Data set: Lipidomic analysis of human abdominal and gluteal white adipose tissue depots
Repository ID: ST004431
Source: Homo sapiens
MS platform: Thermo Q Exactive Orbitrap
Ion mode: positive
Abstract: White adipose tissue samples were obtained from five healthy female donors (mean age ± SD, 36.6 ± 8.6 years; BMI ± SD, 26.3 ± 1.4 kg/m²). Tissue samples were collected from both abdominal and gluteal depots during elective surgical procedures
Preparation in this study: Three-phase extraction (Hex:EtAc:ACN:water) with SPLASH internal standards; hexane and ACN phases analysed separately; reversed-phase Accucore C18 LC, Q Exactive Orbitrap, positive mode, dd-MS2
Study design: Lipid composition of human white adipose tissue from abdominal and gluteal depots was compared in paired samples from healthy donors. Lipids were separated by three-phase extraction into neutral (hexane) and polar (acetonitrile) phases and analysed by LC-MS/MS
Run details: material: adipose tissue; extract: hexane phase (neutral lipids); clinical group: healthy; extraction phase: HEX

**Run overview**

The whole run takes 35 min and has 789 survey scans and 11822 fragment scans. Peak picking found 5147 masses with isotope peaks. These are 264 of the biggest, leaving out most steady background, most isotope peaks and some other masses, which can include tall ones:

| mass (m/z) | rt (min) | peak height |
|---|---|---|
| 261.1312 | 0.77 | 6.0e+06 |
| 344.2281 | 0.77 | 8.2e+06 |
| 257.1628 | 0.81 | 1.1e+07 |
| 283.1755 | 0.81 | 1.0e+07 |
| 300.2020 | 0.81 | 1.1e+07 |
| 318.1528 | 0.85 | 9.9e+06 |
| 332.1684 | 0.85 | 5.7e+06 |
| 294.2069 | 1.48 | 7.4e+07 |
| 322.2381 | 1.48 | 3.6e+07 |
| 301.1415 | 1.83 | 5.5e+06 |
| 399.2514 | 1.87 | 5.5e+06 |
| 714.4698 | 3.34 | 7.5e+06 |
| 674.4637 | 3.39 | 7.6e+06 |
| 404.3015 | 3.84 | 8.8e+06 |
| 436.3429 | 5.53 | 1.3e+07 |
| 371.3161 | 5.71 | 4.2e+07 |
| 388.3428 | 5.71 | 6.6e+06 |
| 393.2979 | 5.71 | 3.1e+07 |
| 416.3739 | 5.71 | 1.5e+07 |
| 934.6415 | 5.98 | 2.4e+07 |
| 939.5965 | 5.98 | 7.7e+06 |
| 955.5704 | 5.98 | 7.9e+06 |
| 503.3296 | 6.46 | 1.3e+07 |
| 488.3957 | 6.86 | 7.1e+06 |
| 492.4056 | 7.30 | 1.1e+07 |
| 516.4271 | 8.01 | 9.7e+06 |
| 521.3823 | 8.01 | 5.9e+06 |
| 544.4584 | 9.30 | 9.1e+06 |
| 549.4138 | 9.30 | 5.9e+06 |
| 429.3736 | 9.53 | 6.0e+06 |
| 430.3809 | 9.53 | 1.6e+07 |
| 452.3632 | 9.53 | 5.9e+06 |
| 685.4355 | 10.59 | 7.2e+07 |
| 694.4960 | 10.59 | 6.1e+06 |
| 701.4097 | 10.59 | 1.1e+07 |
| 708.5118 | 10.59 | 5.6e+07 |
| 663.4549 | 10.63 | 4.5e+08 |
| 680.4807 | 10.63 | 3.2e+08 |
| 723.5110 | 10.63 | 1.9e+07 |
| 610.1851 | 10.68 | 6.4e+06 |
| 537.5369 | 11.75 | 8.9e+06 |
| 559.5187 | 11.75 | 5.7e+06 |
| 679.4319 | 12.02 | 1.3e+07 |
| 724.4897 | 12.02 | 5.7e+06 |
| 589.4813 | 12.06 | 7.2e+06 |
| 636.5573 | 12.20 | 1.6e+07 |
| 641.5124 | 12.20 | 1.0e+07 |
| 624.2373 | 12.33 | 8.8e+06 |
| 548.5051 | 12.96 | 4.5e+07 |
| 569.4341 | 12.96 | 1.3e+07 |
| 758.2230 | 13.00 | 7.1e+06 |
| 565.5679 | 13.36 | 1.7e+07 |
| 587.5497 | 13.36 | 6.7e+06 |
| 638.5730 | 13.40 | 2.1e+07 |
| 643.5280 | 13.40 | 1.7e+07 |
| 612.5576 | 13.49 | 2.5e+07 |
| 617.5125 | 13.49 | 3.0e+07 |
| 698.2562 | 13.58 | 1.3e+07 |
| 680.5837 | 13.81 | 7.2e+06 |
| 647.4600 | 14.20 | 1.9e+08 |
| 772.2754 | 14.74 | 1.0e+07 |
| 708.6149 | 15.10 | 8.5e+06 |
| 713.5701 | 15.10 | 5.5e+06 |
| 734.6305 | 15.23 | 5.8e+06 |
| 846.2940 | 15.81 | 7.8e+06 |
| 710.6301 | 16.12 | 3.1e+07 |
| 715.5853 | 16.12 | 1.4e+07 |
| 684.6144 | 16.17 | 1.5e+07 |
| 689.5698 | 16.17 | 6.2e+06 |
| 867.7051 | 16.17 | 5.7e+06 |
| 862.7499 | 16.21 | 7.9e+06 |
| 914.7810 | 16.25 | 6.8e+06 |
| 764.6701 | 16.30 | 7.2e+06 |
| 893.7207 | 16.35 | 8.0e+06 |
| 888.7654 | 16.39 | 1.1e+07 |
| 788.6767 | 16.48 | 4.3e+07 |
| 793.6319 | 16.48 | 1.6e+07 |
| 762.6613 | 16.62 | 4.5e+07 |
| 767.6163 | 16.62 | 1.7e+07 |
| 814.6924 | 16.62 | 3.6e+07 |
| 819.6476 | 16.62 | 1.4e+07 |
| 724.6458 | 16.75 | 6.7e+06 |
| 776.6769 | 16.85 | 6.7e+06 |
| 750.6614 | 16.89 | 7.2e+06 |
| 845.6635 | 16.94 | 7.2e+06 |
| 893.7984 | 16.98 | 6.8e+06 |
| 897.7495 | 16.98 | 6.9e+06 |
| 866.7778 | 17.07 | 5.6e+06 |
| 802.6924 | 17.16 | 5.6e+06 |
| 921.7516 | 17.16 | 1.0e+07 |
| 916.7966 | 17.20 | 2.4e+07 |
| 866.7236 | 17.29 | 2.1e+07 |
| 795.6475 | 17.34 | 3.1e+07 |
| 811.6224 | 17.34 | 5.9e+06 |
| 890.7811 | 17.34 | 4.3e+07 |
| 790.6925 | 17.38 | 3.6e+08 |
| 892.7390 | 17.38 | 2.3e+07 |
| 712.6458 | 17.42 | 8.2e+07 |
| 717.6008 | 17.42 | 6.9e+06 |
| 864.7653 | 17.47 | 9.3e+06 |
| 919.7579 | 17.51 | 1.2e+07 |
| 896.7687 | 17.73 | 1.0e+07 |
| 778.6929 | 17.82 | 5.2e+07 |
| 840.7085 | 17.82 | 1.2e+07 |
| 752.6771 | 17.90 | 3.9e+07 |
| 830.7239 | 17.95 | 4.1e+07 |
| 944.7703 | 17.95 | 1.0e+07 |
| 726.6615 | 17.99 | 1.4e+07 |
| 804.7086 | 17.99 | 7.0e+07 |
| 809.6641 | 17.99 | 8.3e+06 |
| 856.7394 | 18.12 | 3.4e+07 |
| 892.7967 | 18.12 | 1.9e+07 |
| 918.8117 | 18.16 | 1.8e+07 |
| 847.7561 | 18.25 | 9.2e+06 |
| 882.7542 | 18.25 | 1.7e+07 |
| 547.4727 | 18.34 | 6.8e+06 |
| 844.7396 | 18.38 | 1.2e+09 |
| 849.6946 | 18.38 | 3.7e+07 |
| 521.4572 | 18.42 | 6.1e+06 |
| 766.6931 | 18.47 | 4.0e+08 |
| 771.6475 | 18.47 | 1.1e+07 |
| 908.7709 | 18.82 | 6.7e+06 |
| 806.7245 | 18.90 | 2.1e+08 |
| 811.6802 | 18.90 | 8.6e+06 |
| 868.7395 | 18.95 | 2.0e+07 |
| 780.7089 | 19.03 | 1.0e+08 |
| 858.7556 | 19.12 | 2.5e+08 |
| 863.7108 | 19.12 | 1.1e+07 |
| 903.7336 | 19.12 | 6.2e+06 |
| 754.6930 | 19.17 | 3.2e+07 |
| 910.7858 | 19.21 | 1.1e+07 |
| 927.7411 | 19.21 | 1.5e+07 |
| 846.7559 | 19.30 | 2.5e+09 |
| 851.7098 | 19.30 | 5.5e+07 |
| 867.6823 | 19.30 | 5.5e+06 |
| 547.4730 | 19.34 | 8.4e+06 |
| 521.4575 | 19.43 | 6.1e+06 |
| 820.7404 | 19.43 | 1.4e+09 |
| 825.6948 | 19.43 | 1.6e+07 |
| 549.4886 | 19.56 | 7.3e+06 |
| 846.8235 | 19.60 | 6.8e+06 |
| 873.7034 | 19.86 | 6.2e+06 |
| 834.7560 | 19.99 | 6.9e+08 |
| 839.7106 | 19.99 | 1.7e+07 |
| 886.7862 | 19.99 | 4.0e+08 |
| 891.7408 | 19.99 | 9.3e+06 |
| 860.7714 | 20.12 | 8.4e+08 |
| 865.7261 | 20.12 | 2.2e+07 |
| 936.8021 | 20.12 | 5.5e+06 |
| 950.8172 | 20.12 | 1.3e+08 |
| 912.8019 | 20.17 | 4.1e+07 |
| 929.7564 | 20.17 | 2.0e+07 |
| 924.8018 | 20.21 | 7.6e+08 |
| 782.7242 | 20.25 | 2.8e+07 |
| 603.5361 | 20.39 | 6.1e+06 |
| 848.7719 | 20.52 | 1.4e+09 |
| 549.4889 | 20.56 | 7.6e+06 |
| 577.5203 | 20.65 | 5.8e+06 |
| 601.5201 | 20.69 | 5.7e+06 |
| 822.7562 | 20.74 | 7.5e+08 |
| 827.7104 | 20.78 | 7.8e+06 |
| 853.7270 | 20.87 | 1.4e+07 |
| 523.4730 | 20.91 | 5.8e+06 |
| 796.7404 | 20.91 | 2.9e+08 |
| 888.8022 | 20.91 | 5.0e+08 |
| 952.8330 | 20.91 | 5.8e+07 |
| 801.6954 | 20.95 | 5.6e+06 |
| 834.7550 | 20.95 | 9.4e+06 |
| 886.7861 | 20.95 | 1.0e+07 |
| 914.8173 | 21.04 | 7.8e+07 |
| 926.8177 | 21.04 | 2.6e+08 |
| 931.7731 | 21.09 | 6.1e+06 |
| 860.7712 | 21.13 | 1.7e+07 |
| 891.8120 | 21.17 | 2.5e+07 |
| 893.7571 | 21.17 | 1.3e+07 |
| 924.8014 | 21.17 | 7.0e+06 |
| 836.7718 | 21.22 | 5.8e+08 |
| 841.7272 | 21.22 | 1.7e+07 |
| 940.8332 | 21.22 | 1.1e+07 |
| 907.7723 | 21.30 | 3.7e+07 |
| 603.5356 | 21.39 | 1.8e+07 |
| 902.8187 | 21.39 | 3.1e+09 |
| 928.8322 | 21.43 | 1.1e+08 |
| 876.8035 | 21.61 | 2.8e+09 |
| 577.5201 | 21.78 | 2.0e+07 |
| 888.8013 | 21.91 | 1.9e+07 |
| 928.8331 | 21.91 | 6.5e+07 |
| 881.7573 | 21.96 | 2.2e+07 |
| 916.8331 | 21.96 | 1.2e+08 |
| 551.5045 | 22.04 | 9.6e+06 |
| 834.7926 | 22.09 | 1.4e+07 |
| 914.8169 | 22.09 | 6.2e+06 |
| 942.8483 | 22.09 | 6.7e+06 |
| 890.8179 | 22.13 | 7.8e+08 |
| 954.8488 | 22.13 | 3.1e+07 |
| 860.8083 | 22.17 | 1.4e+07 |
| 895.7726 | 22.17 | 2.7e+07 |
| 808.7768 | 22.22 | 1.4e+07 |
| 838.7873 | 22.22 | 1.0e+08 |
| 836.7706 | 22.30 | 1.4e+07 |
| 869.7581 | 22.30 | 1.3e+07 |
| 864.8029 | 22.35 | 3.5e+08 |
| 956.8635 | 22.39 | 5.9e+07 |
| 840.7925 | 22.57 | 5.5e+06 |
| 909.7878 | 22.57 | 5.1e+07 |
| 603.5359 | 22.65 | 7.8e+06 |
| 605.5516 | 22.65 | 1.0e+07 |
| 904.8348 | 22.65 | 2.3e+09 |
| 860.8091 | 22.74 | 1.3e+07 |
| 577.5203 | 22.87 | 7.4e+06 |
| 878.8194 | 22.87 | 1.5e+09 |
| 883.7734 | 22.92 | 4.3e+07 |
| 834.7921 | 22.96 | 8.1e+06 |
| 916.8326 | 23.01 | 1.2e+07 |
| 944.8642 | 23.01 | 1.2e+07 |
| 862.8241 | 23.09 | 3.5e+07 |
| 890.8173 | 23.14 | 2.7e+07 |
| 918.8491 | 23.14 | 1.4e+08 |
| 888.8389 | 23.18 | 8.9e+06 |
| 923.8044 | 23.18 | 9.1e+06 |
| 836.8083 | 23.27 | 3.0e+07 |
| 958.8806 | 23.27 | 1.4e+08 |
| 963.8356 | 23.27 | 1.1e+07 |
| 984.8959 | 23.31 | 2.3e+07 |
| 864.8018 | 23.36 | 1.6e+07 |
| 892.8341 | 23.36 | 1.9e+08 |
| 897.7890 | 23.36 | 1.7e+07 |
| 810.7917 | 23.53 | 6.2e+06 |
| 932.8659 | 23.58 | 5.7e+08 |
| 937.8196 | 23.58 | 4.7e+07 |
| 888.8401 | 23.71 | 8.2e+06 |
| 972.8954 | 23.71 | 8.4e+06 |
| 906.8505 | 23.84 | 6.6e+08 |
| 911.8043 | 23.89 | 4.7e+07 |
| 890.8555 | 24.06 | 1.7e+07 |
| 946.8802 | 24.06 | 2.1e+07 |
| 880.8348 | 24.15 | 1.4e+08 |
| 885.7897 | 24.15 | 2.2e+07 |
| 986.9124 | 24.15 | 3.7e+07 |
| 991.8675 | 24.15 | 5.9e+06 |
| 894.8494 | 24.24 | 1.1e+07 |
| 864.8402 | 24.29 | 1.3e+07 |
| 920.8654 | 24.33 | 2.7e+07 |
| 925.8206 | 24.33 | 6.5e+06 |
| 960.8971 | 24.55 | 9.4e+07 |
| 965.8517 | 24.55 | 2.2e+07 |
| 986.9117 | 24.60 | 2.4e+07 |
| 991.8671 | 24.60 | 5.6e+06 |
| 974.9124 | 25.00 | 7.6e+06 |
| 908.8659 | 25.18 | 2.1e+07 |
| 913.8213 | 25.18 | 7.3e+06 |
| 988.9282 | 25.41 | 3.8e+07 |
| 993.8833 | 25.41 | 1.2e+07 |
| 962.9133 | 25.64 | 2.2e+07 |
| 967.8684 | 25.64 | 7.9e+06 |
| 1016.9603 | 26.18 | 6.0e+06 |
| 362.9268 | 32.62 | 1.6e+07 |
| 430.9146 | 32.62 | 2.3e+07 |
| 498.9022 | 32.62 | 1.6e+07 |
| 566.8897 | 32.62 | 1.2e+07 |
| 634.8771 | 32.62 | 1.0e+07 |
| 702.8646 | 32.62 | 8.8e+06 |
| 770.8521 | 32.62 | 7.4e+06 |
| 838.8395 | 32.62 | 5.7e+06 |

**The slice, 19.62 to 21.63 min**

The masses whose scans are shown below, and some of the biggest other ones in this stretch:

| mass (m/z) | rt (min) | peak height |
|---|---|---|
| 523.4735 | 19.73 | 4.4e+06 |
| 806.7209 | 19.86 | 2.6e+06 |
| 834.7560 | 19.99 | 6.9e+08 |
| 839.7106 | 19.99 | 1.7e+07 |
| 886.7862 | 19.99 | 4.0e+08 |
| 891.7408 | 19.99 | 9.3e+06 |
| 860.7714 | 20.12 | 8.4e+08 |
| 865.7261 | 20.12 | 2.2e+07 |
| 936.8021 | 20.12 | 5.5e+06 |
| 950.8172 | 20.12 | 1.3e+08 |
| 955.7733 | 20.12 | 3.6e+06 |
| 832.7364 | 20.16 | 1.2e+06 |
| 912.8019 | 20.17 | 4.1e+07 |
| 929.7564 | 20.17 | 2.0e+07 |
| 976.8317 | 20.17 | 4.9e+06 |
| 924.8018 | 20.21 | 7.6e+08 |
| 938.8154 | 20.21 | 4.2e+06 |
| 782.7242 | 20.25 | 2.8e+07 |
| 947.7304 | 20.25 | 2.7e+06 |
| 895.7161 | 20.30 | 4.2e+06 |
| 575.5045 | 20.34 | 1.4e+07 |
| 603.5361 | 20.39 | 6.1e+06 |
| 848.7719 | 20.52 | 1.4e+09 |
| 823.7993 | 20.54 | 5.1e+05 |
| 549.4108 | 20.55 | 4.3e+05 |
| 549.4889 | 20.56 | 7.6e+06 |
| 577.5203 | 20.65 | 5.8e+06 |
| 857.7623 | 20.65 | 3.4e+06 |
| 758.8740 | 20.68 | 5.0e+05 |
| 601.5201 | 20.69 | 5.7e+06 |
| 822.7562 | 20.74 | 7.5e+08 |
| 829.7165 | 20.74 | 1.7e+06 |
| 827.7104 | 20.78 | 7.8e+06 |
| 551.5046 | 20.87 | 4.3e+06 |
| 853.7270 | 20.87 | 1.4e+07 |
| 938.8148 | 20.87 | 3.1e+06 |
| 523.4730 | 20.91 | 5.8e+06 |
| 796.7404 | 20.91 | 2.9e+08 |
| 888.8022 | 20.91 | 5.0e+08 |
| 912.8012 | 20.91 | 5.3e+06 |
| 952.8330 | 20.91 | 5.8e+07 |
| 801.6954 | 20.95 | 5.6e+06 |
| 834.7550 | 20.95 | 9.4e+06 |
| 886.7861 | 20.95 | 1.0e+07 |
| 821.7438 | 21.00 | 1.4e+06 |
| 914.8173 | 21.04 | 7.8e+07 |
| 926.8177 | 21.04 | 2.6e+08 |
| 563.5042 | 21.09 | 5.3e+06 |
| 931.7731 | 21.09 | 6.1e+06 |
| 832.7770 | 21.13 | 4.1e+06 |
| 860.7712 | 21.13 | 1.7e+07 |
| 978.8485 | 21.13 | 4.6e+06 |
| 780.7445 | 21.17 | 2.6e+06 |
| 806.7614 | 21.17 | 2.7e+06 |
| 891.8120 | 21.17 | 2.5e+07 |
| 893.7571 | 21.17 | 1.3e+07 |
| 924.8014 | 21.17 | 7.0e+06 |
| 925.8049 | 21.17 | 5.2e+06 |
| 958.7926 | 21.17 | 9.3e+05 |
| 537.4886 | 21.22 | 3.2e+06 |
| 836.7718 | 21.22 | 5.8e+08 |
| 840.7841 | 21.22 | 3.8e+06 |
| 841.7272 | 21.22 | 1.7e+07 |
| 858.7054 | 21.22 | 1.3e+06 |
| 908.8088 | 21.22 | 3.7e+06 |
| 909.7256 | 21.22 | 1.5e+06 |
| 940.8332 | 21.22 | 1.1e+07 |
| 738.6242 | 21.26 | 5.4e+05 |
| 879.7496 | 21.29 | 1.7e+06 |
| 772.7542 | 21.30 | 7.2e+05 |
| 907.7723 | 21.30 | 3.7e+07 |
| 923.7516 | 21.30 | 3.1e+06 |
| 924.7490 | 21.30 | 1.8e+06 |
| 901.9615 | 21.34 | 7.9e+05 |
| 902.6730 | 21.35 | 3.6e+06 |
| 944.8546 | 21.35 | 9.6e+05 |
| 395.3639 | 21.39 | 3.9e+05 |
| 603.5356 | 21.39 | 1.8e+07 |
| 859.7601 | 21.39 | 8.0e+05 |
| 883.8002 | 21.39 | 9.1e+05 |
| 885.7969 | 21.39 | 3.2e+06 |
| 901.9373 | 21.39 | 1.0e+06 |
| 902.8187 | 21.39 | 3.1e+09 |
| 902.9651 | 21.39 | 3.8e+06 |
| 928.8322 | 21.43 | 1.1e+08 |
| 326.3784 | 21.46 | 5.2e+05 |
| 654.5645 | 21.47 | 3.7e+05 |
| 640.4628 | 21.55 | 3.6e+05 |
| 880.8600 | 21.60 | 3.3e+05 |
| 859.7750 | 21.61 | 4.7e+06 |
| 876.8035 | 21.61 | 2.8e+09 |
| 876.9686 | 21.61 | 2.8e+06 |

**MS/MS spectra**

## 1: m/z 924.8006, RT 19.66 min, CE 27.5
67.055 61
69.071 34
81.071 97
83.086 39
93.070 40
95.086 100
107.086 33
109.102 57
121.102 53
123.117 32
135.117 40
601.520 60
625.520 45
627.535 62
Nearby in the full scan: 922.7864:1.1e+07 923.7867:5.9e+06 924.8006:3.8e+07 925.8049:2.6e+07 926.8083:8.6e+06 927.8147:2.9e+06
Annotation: triacylglycerol; TG 56:6; C59H102O6; [M+NH4]+.

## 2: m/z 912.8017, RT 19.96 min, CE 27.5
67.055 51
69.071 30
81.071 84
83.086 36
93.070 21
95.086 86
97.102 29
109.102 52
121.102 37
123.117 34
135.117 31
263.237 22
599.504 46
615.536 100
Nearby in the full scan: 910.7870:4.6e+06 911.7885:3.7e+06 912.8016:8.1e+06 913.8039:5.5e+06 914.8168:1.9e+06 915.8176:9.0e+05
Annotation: Peaks explained: 615.536 C40H71O4+, 599.504 C39H67O4+, 109.102 C8H13+, 95.086 C7H11+, 81.071 C6H9+, 67.055 C5H7+. triacylglycerol; TG 55:5; C58H102O6; [M+NH4]+.

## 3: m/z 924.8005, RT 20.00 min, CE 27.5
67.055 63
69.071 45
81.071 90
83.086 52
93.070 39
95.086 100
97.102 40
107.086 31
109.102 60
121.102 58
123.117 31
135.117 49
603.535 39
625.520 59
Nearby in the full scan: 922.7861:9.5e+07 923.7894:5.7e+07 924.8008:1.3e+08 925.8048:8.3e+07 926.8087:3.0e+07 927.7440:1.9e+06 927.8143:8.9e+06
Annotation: Assigned ions: 109.102 C8H13+, 95.086 C7H11+, 81.071 C6H9+, 67.055 C5H7+. [M+NH4]+ of TG 56:6, C59H102O6 (rule-based lipid annotation).

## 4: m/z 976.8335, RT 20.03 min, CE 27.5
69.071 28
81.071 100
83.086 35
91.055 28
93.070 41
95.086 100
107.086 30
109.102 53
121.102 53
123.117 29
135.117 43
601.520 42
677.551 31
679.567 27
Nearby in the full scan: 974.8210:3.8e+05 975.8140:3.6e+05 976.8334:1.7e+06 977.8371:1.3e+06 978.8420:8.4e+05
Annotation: [M+NH4]+ of TG 60:8, C63H106O6 (rule-based lipid annotation).

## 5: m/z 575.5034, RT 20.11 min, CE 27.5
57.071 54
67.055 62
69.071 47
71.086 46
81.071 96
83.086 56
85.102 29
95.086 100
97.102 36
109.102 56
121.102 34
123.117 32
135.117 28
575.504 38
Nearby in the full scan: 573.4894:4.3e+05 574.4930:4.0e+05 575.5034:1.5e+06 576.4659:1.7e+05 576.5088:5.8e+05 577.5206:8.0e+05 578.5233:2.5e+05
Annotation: Fragments: 95.086 C7H11+, 81.071 C6H9+. Ion formula C37H67O4+; adduct and structure open. Likely class: Glycerolipids.

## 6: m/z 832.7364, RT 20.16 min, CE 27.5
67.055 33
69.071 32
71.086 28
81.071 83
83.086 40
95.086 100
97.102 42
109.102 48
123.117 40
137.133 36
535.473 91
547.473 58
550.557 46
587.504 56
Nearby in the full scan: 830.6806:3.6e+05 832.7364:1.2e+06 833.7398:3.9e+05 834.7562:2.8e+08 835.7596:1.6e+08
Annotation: Ion formula C52H98NO6+; adduct and structure open. Likely class: Glycerolipids.

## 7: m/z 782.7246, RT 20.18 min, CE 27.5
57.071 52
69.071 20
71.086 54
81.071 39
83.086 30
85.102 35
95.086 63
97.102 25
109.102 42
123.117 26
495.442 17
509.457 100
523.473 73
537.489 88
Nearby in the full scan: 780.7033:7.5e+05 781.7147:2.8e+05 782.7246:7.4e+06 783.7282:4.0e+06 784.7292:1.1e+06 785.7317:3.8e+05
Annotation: Assigned ions: 537.489 C34H65O4+, 523.473 C33H63O4+, 509.457 C32H61O4+, 95.086 C7H11+. triacylglycerol; TG 45:0; C48H92O6; [M+NH4]+.

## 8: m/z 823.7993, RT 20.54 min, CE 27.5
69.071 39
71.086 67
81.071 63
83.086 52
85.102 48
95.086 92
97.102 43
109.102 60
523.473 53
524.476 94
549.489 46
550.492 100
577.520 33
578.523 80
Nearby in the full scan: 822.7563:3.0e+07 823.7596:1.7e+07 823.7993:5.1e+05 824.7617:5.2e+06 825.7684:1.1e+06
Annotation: By mass alone: 109.102 C8H13+, 95.086 C7H11+, 83.086 C6H11+, 81.071 C6H9+, 71.086 C5H11+. The spectrum may be mixed.

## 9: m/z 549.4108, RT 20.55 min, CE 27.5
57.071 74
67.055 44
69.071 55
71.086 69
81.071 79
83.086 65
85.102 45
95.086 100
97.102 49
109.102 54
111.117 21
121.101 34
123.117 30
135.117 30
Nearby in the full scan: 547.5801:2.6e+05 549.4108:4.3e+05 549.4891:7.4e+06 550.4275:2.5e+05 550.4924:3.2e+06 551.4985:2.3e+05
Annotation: Ion formula probably C28H57N2O8+. Another ion of the same compound would help confirm this. The spectrum may be mixed.

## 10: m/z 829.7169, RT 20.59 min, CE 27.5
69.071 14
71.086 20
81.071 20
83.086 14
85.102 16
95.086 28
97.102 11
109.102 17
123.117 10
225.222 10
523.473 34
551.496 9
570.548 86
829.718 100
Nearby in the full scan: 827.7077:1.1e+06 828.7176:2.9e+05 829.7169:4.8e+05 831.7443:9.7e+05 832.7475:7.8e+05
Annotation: Ion formula probably C51H96NaO6+. What was isolated is the M+2 isotope of that ion.

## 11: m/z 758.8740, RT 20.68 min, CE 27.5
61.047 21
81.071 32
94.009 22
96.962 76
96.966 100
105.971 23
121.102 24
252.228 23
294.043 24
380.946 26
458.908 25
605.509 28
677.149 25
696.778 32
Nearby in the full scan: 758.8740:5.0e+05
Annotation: By mass alone: 81.071 C6H9+.

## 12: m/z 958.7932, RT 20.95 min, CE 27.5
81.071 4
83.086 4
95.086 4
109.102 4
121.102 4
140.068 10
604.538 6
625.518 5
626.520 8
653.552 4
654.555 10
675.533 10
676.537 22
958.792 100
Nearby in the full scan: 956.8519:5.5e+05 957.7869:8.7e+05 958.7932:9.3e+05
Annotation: Ion formula probably C61H106NaO6+. What was isolated is the M+1 isotope of that ion.

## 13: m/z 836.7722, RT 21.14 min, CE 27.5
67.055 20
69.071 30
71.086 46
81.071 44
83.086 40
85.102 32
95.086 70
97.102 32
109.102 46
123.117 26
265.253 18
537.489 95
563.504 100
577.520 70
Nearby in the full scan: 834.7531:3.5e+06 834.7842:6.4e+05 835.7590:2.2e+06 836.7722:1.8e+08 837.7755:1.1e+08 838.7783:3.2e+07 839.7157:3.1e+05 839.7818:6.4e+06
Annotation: Lipid: TG 49:1 (C52H98O6, [M+NH4]+).

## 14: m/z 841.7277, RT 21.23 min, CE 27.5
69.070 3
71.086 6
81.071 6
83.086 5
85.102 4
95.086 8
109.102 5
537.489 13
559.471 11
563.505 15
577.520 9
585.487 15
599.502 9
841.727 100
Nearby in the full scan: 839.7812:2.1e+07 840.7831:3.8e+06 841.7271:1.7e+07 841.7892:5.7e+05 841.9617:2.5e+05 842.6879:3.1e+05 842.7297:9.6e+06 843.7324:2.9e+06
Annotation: Appears at about the same time as scan 13, and together they fit one molecule, C52H98O6, as [M+NH4]+ there and [M+Na]+ here. The ion is then C52H98NaO6+.

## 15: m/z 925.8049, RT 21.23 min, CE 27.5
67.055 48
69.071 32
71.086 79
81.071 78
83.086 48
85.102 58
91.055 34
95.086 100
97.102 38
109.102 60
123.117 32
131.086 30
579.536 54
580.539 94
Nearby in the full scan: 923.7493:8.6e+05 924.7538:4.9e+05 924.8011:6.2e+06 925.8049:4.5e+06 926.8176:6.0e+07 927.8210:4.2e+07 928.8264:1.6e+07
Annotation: Ion formula probably C59H106NO6+.

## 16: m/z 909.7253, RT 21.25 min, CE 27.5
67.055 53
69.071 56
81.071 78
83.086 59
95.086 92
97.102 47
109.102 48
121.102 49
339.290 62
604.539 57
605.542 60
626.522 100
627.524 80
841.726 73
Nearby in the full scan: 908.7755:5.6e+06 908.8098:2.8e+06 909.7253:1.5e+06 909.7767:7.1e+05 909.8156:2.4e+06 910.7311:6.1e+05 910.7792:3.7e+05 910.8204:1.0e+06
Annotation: By mass alone: 95.086 C7H11+, 83.086 C6H11+, 81.071 C6H9+, 69.071 C5H9+, 67.055 C5H7+. The spectrum may be mixed.

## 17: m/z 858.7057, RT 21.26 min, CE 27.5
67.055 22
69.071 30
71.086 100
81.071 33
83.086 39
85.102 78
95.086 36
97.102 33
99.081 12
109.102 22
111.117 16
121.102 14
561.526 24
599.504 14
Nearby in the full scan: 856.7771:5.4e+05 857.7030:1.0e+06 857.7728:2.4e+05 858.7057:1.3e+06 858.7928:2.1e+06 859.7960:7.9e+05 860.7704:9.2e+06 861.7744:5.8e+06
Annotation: By mass alone: 95.086 C7H11+, 85.102 C6H13+, 83.086 C6H11+, 81.071 C6H9+, 71.086 C5H11+. The spectrum may be mixed.

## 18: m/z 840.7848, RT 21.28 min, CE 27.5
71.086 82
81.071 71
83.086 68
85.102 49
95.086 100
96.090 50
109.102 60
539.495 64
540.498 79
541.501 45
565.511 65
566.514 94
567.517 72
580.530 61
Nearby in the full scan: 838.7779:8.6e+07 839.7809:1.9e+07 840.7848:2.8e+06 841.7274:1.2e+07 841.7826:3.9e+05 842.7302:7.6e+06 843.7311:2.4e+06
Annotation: By mass alone: 109.102 C8H13+, 95.086 C7H11+, 83.086 C6H11+, 81.071 C6H9+, 71.086 C5H11+.

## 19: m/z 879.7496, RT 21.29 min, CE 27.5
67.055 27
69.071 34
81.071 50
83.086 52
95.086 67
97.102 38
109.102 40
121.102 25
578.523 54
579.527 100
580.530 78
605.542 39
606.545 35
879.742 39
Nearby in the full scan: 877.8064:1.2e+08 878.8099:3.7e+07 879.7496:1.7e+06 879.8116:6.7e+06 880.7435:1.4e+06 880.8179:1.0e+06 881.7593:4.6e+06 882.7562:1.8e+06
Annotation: By mass alone: 109.102 C8H13+, 97.102 C7H13+, 95.086 C7H11+, 83.086 C6H11+, 81.071 C6H9+. The spectrum may be mixed.

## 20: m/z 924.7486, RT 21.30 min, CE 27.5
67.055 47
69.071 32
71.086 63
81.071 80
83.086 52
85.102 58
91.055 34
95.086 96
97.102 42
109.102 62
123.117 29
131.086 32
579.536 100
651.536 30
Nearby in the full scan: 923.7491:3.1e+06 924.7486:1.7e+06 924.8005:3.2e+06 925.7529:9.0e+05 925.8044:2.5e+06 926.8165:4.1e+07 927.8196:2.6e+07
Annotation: By mass alone: 109.102 C8H13+, 95.086 C7H11+, 85.102 C6H13+, 81.071 C6H9+, 71.086 C5H11+. The spectrum may be mixed.

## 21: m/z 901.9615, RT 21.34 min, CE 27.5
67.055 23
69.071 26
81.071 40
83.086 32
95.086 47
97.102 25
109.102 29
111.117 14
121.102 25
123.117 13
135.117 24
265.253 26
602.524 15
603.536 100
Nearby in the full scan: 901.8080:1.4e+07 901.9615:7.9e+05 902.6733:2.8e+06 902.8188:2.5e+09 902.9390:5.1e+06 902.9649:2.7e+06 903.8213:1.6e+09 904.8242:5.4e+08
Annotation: By mass alone: 109.102 C8H13+, 95.086 C7H11+, 83.086 C6H11+, 81.071 C6H9+, 69.071 C5H9+. The spectrum may be mixed.

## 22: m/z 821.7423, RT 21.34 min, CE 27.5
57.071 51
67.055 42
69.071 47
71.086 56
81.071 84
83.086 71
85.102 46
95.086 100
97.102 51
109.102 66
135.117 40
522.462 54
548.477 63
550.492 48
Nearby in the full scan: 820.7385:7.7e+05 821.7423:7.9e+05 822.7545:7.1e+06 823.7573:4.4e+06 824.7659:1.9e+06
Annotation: Ion formula probably C51H98NO6+.

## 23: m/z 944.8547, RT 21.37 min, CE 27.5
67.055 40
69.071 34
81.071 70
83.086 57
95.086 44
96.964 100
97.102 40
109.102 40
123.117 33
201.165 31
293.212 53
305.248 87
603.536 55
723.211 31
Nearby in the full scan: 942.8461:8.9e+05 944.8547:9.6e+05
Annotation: Ion formula probably C60H112NO6+. What was isolated is the M+2 isotope of that ion.

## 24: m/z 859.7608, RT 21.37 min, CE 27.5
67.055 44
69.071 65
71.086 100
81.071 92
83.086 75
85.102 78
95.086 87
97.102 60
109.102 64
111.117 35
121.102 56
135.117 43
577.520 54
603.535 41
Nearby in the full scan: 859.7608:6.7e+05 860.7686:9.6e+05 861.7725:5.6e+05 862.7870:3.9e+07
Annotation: By mass alone: 95.086 C7H11+, 85.102 C6H13+, 83.086 C6H11+, 81.071 C6H9+, 71.086 C5H11+.

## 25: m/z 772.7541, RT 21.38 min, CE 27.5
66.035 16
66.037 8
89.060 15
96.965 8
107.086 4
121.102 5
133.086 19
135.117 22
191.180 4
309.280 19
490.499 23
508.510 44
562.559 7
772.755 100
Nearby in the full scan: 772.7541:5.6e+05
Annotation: By mass alone: 133.086 C6H13O3+, 107.086 C8H11+, 89.060 C4H9O2+.

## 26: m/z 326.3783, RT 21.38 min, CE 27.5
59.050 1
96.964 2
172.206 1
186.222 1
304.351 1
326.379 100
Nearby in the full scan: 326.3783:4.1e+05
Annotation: Ion formula C22H48N+; adduct and structure open.

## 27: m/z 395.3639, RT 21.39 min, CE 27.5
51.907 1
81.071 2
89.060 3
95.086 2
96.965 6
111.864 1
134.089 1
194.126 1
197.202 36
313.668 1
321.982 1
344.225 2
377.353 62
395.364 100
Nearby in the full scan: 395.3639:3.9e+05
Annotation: Ion formula probably C24H47N2O2+.
Candidates for C24H46N2O2 [M+H]+, with the chance of each: 1,14-diazacyclohexacosane-2,15-dione, O=C1CCCCCCCCCCCNC(=O)CCCCCCCCCCCN1 (0.35); none of these (0.65)

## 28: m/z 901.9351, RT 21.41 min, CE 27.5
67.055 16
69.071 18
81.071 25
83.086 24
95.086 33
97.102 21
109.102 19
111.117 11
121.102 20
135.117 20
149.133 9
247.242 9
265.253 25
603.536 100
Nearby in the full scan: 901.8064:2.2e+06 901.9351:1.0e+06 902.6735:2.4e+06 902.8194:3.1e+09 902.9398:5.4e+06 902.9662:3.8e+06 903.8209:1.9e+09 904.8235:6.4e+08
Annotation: By mass alone: 109.102 C8H13+, 97.102 C7H13+, 95.086 C7H11+, 83.086 C6H11+, 81.071 C6H9+. The spectrum may be mixed.

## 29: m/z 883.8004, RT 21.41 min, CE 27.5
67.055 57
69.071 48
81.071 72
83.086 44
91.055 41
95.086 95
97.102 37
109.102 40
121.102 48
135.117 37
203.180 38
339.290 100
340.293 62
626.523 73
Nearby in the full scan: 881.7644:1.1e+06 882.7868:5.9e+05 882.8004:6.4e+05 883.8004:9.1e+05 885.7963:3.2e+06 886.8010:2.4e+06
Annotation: By mass alone: 95.086 C7H11+, 83.086 C6H11+, 81.071 C6H9+, 69.071 C5H9+, 67.055 C5H7+.

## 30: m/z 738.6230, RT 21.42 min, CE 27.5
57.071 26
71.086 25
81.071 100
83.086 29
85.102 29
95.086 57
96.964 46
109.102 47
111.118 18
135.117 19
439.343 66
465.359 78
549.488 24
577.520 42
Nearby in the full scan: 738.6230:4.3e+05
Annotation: Ion formula probably C44H84NO7+.

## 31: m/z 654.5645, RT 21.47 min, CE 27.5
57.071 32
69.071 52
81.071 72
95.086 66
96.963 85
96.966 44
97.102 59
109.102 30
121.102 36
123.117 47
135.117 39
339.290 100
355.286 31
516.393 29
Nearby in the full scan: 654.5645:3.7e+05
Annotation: Ion formula probably C39H76NO6+.

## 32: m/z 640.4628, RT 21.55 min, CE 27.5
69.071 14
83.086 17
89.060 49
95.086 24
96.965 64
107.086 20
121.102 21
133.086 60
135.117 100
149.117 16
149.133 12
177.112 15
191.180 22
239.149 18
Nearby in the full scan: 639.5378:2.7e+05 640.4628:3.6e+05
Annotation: Ion formula probably C32H66NO11+. This spectrum alone may not be enough to confirm it.

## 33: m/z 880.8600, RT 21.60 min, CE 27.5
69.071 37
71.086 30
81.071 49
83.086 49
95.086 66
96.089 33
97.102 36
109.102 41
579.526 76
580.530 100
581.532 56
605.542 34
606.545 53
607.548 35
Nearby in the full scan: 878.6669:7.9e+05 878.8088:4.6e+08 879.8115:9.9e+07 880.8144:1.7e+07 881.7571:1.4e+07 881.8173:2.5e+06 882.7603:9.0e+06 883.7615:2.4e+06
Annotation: By mass alone: 109.102 C8H13+, 95.086 C7H11+, 83.086 C6H11+, 81.071 C6H9+, 69.071 C5H9+. The spectrum may be mixed.

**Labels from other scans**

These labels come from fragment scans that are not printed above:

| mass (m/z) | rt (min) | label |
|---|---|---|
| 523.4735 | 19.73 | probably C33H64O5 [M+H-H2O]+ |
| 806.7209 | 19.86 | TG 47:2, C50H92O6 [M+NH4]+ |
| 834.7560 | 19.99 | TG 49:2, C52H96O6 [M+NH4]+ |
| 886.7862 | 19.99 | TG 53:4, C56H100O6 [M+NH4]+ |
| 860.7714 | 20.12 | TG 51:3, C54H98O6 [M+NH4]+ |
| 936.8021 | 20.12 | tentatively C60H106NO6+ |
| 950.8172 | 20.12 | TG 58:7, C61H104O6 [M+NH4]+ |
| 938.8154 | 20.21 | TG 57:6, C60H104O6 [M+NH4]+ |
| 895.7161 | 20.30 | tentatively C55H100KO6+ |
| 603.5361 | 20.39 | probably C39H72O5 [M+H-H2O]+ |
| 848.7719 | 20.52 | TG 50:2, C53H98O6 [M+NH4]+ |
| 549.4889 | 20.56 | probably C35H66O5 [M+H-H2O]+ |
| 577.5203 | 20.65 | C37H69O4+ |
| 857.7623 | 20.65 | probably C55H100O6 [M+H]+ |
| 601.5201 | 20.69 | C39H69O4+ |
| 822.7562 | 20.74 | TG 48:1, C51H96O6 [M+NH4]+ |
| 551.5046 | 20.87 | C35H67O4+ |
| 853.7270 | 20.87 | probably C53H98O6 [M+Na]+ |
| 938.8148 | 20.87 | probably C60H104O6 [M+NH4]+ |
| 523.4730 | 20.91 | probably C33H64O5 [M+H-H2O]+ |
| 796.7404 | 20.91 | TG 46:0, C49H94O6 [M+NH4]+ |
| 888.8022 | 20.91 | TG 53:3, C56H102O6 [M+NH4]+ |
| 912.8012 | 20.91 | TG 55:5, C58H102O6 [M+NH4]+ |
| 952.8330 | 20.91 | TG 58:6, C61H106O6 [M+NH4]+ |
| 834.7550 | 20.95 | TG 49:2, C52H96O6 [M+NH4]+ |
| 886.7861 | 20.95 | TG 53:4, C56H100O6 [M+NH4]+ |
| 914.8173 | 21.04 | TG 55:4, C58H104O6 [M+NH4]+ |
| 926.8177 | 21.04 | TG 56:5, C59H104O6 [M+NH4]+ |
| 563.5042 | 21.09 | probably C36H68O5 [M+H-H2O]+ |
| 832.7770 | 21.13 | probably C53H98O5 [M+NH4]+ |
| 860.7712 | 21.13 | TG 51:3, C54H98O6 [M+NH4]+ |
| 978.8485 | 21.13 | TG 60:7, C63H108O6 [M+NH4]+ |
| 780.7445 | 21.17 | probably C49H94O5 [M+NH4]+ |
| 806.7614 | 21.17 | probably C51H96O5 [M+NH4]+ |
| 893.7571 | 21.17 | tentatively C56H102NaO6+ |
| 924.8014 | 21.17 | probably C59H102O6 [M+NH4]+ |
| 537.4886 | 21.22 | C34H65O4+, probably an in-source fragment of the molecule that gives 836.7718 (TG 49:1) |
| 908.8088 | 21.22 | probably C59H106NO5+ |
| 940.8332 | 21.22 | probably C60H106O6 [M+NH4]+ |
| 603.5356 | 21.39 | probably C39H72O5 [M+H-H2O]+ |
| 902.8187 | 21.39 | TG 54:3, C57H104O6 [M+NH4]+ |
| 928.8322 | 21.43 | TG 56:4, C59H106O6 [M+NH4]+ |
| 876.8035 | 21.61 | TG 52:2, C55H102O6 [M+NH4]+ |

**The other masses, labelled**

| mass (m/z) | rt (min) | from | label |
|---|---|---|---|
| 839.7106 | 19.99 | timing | probably [M+Na]+ of the molecule that gives 834.7560 (TG 49:2) |
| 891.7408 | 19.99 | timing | probably [M+Na]+ of the molecule that gives 886.7862 (TG 53:4) |
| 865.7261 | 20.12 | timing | probably [M+Na]+ of the molecule that gives 860.7714 (TG 51:3) |
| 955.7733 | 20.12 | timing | probably [M+Na]+ of the molecule that gives 950.8172 (TG 58:7) |
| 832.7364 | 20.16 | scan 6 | C52H98NO6+ |
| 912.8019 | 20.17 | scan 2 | TG 55:5, C58H102O6 [M+NH4]+ |
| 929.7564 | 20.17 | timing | probably [M+Na]+ of the molecule that gives 924.8018 (TG 56:6) |
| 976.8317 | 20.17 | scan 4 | TG 60:8, C63H106O6 [M+NH4]+ |
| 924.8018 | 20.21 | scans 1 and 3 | TG 56:6, C59H102O6 [M+NH4]+ |
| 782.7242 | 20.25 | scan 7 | TG 45:0, C48H92O6 [M+NH4]+ |
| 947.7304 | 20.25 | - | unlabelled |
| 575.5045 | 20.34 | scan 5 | C37H67O4+ |
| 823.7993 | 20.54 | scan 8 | unlabelled |
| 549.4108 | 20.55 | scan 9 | tentatively C28H57N2O8+ (the spectrum may be mixed) |
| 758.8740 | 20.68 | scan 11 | unlabelled |
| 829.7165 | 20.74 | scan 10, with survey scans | probably an isotope peak of 827.7104 |
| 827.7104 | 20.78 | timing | probably [M+Na]+ of the molecule that gives 822.7562 (TG 48:1) |
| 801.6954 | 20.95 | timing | probably [M+Na]+ of the molecule that gives 796.7404 (TG 46:0) |
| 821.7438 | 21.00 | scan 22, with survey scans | probably an isotope peak of 820.7405 |
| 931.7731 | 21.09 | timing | probably [M+Na]+ of the molecule that gives 926.8177 (TG 56:5) |
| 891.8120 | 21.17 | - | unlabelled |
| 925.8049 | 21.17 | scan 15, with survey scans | probably an isotope peak of 924.8014 |
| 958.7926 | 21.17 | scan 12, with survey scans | probably an isotope peak of 957.7888 |
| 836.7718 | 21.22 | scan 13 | TG 49:1, C52H98O6 [M+NH4]+ |
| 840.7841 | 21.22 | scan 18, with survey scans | probably an isotope peak of 836.7718 |
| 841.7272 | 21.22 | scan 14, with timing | probably [M+Na]+ of the molecule that gives 836.7718 (TG 49:1) |
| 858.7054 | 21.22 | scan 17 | unlabelled |
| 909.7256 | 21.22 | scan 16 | unlabelled |
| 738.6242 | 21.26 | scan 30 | tentatively C44H84NO7+ |
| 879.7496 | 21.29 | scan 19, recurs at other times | unlabelled (perhaps background, or a peak's tail) |
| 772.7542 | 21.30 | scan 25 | unlabelled |
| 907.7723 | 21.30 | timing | probably [M+Na]+ of the molecule that gives 902.8187 (TG 54:3) |
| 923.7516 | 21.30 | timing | probably [M+K]+ of the molecule that gives 902.8187 (TG 54:3) |
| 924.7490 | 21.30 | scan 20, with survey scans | probably an isotope peak of 923.7516 |
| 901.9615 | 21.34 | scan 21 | unlabelled |
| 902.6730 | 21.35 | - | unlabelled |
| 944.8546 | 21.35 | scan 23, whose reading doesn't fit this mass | unlabelled |
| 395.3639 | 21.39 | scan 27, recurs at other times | tentatively C24H47N2O2+ (perhaps background, or a peak's tail) |
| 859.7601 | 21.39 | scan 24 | unlabelled |
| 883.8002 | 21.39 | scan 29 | unlabelled |
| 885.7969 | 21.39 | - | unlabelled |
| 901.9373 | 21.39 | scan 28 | unlabelled |
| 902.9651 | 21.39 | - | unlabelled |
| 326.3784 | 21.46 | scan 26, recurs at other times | probably C22H48N+ (perhaps background, or a peak's tail) |
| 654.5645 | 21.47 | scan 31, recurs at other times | tentatively C39H76NO6+ (perhaps background, or a peak's tail) |
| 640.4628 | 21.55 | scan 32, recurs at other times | tentatively C32H66NO11+ (perhaps background, or a peak's tail) |
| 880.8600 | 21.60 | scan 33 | unlabelled |
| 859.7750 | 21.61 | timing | probably [M+H]+ of the molecule that gives 876.8035 (TG 52:2) |
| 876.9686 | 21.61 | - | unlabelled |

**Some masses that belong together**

- At 19.99 min, 2 masses probably come from one molecule, TG 49:2 (C52H96O6): 834.7560 [M+NH4]+ and 839.7106 [M+Na]+.
- At 19.99 min, 2 masses probably come from one molecule, TG 53:4 (C56H100O6): 886.7862 [M+NH4]+ and 891.7408 [M+Na]+.
- At 20.12 min, 2 masses probably come from one molecule, TG 51:3 (C54H98O6): 860.7714 [M+NH4]+ and 865.7261 [M+Na]+.
- At 20.12 min, 2 masses probably come from one molecule, TG 58:7 (C61H104O6): 950.8172 [M+NH4]+ and 955.7733 [M+Na]+.
- At 20.21 min, 2 masses probably come from one molecule, TG 56:6 (C59H102O6): 924.8018 [M+NH4]+ and 929.7564 [M+Na]+.
- At 20.74 min, 2 masses probably come from one molecule, TG 48:1 (C51H96O6): 822.7562 [M+NH4]+ and 827.7104 [M+Na]+.
- At 20.91 min, 2 masses probably come from one molecule, TG 46:0 (C49H94O6): 796.7404 [M+NH4]+ and 801.6954 [M+Na]+.
- At 21.04 min, 2 masses probably come from one molecule, TG 56:5 (C59H104O6): 926.8177 [M+NH4]+ and 931.7731 [M+Na]+.
- At 21.22 min, 3 masses probably come from one molecule, TG 49:1 (C52H98O6): 836.7718 [M+NH4]+, 841.7272 [M+Na]+ and 537.4886 fragment.
- At 21.39 min, 3 masses probably come from one molecule, TG 54:3 (C57H104O6): 902.8187 [M+NH4]+, 907.7723 [M+Na]+ and 923.7516 [M+K]+.
- At 21.61 min, 2 masses probably come from one molecule, TG 52:2 (C55H102O6): 876.8035 [M+NH4]+ and 859.7750 [M+H]+.